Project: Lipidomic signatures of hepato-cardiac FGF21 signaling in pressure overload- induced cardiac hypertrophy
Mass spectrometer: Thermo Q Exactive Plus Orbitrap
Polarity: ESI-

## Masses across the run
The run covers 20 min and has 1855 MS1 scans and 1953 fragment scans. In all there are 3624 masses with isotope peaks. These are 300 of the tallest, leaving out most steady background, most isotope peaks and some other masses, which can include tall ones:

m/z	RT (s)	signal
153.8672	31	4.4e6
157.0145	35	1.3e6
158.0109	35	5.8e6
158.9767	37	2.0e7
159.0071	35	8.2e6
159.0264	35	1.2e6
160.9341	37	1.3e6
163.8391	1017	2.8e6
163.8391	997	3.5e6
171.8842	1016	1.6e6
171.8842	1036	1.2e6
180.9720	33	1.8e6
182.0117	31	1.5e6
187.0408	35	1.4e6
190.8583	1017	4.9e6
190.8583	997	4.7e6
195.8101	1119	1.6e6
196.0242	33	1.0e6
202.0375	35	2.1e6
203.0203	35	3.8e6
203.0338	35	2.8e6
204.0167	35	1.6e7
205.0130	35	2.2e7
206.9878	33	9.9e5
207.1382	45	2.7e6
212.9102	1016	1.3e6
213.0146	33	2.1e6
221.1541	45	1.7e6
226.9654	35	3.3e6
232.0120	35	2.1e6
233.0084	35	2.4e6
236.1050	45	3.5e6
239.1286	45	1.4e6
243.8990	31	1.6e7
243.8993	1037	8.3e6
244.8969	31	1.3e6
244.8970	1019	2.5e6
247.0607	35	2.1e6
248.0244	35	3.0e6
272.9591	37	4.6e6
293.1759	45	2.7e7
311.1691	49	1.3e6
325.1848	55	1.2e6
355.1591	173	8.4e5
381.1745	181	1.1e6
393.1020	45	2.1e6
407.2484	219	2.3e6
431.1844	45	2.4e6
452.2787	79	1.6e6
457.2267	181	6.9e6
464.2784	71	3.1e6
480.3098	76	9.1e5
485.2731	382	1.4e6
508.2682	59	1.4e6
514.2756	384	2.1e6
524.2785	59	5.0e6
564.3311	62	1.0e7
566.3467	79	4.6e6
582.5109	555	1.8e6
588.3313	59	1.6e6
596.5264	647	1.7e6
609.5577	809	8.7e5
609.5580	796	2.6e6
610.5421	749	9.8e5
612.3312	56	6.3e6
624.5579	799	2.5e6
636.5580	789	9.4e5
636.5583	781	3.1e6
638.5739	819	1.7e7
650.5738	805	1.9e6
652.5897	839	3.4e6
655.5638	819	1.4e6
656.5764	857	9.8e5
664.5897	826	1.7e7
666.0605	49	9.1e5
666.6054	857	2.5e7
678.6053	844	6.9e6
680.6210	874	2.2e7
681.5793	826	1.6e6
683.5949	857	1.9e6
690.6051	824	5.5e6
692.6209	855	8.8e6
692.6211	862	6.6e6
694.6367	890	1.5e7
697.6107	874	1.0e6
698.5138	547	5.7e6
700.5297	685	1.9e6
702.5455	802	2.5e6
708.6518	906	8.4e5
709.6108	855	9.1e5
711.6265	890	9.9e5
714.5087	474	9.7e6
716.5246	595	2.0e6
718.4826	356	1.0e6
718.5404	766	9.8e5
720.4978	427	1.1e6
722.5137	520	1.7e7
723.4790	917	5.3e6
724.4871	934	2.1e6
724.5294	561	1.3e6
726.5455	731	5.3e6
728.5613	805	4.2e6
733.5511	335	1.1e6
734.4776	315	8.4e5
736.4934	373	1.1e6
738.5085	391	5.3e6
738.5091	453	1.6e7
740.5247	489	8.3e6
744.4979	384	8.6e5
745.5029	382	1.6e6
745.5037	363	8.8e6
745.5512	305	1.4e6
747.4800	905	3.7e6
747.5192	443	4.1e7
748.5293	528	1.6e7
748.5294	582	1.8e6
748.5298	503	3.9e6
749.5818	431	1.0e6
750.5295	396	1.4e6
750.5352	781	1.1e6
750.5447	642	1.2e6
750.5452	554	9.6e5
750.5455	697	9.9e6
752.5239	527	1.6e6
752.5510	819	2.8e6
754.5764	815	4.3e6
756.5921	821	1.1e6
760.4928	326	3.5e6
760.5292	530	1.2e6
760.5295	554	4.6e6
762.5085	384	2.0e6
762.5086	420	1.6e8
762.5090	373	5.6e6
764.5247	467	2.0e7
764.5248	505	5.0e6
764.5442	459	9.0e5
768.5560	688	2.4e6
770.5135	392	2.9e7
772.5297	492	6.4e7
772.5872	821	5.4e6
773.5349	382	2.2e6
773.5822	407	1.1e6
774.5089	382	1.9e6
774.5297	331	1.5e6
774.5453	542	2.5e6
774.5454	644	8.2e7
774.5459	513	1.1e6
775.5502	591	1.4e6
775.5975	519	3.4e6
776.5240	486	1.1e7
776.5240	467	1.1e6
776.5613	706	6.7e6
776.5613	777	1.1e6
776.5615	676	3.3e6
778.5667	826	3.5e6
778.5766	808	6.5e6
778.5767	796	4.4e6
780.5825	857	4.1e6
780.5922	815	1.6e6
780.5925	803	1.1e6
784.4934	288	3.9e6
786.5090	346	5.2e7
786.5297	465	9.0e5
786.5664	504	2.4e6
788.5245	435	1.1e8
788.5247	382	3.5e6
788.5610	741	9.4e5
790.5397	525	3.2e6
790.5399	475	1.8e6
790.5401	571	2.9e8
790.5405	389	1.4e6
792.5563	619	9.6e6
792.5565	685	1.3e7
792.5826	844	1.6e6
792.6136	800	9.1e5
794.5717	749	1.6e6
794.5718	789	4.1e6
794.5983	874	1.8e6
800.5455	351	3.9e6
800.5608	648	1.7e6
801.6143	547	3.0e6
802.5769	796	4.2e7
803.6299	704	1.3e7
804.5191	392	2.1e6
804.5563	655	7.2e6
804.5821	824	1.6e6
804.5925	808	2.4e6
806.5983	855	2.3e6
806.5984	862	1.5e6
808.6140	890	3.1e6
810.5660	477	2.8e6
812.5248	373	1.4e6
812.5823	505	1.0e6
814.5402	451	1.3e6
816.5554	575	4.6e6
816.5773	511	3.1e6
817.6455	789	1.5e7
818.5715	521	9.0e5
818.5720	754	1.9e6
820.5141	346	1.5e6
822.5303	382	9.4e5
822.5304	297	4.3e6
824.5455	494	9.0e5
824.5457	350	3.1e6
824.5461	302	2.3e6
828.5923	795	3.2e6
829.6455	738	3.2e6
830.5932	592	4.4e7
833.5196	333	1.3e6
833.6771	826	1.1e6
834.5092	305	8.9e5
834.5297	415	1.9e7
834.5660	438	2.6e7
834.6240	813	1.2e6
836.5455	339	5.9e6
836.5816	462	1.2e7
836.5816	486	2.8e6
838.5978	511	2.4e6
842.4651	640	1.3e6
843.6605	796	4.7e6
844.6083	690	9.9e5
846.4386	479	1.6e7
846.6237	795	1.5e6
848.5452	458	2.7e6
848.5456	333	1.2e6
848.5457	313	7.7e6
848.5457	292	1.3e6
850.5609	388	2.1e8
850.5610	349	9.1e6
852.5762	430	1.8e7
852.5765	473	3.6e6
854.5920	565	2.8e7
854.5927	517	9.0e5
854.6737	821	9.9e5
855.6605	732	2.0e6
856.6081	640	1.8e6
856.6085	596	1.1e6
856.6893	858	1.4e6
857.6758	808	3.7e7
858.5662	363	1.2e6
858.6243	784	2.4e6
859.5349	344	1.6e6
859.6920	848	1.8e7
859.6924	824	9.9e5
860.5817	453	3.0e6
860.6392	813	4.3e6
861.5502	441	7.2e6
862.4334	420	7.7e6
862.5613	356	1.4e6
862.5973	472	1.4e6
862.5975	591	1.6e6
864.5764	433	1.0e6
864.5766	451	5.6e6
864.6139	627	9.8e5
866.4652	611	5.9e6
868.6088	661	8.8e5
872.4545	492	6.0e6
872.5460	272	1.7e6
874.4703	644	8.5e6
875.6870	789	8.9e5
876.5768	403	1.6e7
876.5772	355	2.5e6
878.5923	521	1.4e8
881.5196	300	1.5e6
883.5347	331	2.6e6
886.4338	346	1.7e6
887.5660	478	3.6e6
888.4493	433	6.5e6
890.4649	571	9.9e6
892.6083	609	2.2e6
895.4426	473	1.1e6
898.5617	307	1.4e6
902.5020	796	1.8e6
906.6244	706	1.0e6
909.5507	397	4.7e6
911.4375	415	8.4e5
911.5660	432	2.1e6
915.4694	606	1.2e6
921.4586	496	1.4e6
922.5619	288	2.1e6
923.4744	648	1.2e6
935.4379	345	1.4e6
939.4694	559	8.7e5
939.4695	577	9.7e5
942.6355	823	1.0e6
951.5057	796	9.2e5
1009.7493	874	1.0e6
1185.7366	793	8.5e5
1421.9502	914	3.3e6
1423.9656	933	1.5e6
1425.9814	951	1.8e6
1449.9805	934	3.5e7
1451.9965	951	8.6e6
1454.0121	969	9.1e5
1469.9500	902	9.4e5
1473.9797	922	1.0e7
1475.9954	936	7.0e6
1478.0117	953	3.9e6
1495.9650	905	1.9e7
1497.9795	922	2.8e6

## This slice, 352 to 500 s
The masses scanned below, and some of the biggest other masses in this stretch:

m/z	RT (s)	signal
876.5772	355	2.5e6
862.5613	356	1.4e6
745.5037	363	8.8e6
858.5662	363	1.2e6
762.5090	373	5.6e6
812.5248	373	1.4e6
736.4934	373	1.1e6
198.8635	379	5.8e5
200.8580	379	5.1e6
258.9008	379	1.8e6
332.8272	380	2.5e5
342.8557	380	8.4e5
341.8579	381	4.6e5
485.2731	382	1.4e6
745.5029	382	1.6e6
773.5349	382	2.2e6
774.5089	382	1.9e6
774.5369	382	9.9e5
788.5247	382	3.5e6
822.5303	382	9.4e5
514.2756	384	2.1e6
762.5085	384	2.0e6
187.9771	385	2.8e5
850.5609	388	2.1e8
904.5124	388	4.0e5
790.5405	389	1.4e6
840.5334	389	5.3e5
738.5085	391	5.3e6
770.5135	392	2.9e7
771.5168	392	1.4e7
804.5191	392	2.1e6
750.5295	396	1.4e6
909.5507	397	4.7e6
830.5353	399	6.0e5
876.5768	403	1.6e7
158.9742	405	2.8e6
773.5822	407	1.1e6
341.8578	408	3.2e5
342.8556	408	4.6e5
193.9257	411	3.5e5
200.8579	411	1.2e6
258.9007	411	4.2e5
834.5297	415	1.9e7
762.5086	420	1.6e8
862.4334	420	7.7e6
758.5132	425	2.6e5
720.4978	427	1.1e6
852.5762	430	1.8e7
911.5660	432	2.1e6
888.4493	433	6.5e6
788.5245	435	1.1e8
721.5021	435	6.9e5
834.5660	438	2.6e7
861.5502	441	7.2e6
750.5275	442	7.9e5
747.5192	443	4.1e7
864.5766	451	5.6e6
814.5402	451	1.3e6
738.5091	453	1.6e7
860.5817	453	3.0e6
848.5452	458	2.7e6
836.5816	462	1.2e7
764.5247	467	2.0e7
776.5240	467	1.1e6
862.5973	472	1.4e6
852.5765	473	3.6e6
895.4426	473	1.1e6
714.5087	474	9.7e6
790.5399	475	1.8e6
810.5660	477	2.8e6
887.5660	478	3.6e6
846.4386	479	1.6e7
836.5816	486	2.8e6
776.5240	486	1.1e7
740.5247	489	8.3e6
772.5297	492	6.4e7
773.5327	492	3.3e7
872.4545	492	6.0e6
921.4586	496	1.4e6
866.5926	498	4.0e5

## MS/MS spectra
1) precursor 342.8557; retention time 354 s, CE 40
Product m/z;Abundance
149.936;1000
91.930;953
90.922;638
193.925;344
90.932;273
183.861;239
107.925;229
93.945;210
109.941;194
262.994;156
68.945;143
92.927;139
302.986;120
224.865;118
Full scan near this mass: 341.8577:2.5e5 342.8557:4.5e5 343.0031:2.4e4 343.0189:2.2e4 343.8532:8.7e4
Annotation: Reads as inorganic or metal-containing ion.

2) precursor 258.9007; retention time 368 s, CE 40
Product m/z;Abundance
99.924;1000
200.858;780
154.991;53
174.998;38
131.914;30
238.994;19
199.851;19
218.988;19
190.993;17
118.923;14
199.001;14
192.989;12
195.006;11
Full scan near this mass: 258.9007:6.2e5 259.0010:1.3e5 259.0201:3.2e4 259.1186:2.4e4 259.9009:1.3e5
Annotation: Reads as inorganic or metal-containing ion.

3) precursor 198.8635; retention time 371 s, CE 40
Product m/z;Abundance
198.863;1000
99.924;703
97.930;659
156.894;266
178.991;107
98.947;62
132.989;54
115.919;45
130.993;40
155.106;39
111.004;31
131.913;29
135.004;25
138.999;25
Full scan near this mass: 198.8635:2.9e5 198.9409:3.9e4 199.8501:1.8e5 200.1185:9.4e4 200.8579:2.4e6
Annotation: Reads as inorganic or metal-containing ion.

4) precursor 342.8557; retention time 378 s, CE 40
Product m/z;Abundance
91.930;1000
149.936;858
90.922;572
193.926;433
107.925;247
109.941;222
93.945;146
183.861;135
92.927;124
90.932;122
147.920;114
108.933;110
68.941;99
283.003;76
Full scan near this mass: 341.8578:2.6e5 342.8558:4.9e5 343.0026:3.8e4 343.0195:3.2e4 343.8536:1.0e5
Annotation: Reads as inorganic or metal-containing ion.

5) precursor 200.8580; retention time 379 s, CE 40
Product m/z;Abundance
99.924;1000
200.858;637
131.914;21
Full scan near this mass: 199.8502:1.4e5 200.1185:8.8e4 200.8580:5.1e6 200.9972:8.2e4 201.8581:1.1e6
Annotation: Reads as inorganic or metal-containing ion.

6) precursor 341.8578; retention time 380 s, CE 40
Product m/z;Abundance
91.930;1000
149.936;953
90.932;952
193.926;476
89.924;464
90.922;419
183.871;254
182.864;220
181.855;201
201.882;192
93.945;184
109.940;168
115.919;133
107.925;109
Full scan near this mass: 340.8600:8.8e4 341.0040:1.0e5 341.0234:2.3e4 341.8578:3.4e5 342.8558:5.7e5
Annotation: Reads as inorganic or metal-containing ion.

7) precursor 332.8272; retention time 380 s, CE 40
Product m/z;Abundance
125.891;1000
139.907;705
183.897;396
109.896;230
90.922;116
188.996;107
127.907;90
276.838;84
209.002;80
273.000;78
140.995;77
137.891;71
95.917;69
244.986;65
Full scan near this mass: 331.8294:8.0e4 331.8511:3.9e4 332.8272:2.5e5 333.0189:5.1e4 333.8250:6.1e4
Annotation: Reads as inorganic or metal-containing ion.

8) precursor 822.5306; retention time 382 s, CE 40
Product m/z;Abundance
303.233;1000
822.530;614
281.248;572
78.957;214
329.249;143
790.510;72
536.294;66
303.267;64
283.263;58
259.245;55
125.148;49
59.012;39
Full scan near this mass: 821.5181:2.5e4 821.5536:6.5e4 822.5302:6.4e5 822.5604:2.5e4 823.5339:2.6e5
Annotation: Probably PS 39:5, C45H78NO10P, as [M-H]-.
Fragment ions: m/z 281.248 C18H33O2-; m/z 283.263 C18H35O2-; m/z 303.233 C20H31O2-; m/z 822.530 C45H77NO10P- precursor

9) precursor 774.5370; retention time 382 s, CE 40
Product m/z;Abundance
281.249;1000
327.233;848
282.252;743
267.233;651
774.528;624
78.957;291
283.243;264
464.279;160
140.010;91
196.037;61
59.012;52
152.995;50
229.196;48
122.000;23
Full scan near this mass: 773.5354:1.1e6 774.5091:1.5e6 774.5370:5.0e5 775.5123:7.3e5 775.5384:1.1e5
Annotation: Best ion formula, uncertain: C42H78O10P-. The spectrum may be mixed.

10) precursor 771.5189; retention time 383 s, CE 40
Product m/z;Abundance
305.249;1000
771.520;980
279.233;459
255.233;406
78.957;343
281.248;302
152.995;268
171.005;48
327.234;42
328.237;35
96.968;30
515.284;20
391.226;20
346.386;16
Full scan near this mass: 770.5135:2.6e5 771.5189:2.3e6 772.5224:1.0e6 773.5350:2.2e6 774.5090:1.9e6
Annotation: Probably PE O-40:9, C45H74NO7P, as [M-H]-. What was isolated is the M+1 isotope of that ion.

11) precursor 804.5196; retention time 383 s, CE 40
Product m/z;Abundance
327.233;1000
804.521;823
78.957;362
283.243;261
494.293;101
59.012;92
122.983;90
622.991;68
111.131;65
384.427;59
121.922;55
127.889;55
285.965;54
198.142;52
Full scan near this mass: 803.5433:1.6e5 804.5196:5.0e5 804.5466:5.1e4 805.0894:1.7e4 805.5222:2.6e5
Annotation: A weak lead: PE 40:7;O, C45H76NO9P, [M-H]-. This spectrum alone may not be enough to confirm it.
Fragment ions: m/z 283.243 C21H31-; m/z 327.233 C22H31O2-; m/z 804.521 C45H75NO9P- precursor

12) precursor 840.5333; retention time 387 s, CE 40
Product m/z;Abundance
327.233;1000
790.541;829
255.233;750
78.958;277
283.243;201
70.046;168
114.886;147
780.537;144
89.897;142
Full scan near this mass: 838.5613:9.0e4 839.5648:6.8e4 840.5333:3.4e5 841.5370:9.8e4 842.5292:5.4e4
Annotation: Best ion formula, uncertain: C46H80ClNO8P-.
Fragment ions: m/z 255.233 C16H31O2-; m/z 283.243 C21H31-; m/z 327.233 C22H31O2-

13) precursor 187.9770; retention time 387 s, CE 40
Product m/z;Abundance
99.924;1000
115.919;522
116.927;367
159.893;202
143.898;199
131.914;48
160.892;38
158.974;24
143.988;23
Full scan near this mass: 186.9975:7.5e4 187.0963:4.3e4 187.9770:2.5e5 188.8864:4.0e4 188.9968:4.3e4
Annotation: Reads as inorganic or metal-containing ion.

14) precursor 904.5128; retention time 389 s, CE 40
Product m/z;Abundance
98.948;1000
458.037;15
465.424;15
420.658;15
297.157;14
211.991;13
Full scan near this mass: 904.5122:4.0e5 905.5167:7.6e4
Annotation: Best ion formula, uncertain: C46H80ClNO12P-. This ion alone may not settle the call.

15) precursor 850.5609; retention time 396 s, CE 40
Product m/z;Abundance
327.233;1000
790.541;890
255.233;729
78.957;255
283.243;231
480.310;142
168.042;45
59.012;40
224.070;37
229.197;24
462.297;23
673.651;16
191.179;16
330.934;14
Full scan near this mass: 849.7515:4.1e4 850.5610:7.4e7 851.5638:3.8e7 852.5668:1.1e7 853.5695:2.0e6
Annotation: PC 16:0_22:6, C46H80NO8P, [M+HCOO]-; phosphatidylcholine by its class-specific fragments.
Fragment ions: m/z 168.042 C4H11NO4P-; m/z 255.233 C16H31O2-; m/z 283.243 C21H31-; m/z 327.233 C22H31O2-; m/z 480.310 C30H42NO4-

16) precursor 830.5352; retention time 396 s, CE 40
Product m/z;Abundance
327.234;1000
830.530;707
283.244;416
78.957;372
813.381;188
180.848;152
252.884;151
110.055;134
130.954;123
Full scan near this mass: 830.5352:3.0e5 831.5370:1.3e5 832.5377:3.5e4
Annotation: Best ion formula, uncertain: C47H77NO9P-. A better scan would help confirm this.

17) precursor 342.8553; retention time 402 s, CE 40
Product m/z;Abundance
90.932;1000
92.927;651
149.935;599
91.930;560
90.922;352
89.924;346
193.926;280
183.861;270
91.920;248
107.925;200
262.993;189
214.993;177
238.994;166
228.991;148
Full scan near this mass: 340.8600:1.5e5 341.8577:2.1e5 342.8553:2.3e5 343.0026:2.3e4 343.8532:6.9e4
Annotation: Reads as inorganic or metal-containing ion.

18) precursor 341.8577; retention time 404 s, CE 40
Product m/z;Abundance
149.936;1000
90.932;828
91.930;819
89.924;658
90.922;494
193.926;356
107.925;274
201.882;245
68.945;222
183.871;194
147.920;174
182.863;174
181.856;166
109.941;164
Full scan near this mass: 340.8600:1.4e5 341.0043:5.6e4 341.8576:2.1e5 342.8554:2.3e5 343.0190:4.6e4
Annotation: Reads as inorganic or metal-containing ion.

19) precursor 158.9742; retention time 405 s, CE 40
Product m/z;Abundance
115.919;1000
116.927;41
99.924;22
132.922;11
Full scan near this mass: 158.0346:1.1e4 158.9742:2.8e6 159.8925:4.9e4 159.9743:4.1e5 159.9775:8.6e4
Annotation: Reads as inorganic or metal-containing ion.

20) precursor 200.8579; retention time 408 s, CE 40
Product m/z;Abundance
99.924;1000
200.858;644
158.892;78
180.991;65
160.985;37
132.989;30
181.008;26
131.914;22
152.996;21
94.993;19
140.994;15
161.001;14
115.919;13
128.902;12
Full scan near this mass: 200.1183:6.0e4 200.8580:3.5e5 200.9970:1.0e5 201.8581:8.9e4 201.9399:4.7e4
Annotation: Reads as inorganic or metal-containing ion.

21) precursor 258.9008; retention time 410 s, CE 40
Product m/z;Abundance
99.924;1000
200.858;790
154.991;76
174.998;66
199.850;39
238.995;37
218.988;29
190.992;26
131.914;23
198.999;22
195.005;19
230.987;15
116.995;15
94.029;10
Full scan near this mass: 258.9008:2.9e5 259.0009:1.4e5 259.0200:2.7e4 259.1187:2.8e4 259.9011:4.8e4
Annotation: Reads as inorganic or metal-containing ion.

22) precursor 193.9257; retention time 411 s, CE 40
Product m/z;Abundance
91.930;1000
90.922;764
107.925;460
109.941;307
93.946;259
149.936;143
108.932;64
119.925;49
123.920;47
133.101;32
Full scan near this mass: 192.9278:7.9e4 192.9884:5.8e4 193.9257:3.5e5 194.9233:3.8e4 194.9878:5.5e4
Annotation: Reads as inorganic or metal-containing ion.

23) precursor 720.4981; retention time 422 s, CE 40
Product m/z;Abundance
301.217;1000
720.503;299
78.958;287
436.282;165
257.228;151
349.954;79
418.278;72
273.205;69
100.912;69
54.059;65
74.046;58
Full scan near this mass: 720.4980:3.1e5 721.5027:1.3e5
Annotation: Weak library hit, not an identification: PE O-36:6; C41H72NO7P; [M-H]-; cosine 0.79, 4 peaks.

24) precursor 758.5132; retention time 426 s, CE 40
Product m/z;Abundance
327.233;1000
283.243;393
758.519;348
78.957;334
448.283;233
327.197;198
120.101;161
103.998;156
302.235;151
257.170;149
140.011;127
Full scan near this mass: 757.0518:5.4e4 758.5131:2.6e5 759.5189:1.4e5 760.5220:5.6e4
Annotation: Ion C44H73NO7P-, likely [M-H]- of C44H74NO7P; structure open.
Fragment ions: m/z 103.998 C2H2NO4-; m/z 140.011 C2H7NO4P-; m/z 283.243 C21H31-; m/z 327.197 C17H30NO3P-•; m/z 327.233 C22H31O2-; m/z 448.283 C22H43NO6P-; m/z 758.519 C44H73NO7P- precursor

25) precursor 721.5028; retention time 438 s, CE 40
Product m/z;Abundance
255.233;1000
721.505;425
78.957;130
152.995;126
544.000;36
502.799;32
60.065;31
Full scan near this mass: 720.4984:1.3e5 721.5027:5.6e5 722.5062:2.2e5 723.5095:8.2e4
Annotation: Lipid: PG 16:0_16:0 (C38H75O10P, [M-H]-).
Fragment ions: m/z 152.995 C3H6O5P-; m/z 255.233 C16H31O2-; m/z 721.505 C38H74O10P- precursor

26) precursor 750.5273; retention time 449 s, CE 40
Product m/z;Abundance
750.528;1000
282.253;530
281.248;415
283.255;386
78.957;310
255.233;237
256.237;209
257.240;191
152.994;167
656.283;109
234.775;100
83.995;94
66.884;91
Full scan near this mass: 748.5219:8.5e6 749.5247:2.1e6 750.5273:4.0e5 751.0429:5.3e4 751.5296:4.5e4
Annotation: Best ion formula, uncertain: C43H75NO7P-. What was isolated is the M+2 isotope of that ion.

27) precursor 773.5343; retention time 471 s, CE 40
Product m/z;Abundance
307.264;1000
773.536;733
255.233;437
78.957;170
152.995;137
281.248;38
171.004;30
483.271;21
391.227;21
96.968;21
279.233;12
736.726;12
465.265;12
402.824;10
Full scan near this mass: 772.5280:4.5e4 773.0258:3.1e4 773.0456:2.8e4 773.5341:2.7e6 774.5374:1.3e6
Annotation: Lipid: PG 16:0_20:2 (C42H79O10P, [M-H]-).
Fragment ions: m/z 152.995 C3H6O5P-; m/z 255.233 C16H31O2-; m/z 307.264 C20H35O2-; m/z 773.536 C42H78O10P- precursor

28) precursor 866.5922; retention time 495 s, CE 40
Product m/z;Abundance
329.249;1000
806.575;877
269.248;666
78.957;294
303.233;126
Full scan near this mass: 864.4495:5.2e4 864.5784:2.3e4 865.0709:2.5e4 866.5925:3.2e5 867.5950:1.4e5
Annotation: Best ion formula, uncertain: C48H85NO10P-.
Fragment ions: m/z 269.248 C17H33O2-; m/z 303.233 C20H31O2-

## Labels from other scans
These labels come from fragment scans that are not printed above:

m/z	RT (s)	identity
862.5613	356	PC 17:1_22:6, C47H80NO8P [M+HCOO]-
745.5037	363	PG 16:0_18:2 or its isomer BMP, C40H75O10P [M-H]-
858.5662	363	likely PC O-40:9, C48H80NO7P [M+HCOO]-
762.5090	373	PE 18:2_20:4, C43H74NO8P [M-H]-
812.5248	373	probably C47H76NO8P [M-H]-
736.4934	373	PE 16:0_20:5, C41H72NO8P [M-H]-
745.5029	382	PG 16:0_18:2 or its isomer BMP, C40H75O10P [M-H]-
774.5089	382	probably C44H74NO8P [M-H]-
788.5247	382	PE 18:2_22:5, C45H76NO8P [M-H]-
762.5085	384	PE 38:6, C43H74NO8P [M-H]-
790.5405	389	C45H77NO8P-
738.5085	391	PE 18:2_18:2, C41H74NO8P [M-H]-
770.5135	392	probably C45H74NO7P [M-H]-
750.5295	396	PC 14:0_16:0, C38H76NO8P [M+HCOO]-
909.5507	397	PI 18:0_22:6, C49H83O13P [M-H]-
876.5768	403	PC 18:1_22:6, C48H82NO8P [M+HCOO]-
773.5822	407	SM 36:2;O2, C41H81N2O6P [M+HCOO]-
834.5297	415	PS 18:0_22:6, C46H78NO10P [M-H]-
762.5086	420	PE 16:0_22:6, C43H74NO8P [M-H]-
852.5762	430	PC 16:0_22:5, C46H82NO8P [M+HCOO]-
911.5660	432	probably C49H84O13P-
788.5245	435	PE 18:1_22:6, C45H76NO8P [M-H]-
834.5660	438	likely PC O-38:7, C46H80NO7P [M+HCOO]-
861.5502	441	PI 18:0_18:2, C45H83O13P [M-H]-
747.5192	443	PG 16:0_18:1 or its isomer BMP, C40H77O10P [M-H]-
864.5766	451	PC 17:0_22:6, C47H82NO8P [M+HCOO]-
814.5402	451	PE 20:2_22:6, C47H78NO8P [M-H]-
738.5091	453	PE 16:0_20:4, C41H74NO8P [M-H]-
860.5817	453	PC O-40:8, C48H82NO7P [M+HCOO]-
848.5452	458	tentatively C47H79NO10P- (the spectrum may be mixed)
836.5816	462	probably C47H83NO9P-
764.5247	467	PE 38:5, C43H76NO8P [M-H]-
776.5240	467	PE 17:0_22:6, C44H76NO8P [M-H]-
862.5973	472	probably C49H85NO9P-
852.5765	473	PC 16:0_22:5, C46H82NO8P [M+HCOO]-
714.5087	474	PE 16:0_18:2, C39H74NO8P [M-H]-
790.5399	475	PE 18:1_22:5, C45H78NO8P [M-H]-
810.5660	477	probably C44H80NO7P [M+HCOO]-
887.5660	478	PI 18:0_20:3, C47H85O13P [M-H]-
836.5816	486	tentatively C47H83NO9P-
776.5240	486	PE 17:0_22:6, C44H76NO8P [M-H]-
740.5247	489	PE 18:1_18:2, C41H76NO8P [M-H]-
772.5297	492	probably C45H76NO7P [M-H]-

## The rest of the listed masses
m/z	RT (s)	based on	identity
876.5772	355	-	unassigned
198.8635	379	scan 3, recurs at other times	probably an inorganic or metal-containing ion (perhaps background, or a peak's tail)
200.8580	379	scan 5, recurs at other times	probably an inorganic or metal-containing ion (perhaps background, or a peak's tail)
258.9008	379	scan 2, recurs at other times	probably an inorganic or metal-containing ion (perhaps background, or a peak's tail)
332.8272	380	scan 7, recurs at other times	probably an inorganic or metal-containing ion (perhaps background, or a peak's tail)
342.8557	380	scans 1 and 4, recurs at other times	probably an inorganic or metal-containing ion (perhaps background, or a peak's tail)
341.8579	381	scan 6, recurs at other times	probably an inorganic or metal-containing ion (perhaps background, or a peak's tail)
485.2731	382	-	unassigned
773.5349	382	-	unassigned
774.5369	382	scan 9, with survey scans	probably an isotope peak of 773.5349
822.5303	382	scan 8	likely PS 39:5, C45H78NO10P [M-H]-
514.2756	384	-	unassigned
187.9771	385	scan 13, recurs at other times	probably an inorganic or metal-containing ion (perhaps background, or a peak's tail)
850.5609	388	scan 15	PC 16:0_22:6, C46H80NO8P [M+HCOO]-
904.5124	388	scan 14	tentatively C46H80ClNO12P-
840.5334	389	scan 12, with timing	probably [M+Cl]- of the molecule that gives 850.5609 (PC 16:0_22:6)
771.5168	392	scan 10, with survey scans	probably an isotope peak of 770.5135
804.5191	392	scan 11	tentatively PE 40:7;O, C45H76NO9P [M-H]-
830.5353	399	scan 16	tentatively C47H77NO9P-
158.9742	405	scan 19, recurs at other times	probably an inorganic or metal-containing ion (perhaps background, or a peak's tail)
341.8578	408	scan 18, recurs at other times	probably an inorganic or metal-containing ion (perhaps background, or a peak's tail)
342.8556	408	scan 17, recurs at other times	probably an inorganic or metal-containing ion (perhaps background, or a peak's tail)
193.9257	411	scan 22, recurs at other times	probably an inorganic or metal-containing ion (perhaps background, or a peak's tail)
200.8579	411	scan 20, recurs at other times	probably an inorganic or metal-containing ion (perhaps background, or a peak's tail)
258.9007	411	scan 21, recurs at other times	probably an inorganic or metal-containing ion (perhaps background, or a peak's tail)
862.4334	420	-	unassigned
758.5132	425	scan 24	probably C44H74NO7P [M-H]-
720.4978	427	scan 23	unassigned
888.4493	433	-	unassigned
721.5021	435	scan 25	PG 16:0_16:0 or its isomer BMP, C38H75O10P [M-H]-
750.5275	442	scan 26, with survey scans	probably an isotope peak of 747.5192
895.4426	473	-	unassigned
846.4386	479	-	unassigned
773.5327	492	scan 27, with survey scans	probably an isotope peak of 772.5297, and not the ion that its scan alone suggests
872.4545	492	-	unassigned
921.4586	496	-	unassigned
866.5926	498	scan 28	tentatively C48H85NO10P-

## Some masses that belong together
- At 388 s, 2 masses probably come from one molecule, PC 16:0_22:6 (C46H80NO8P): 850.5609 [M+HCOO]- and 840.5334 [M+Cl]-.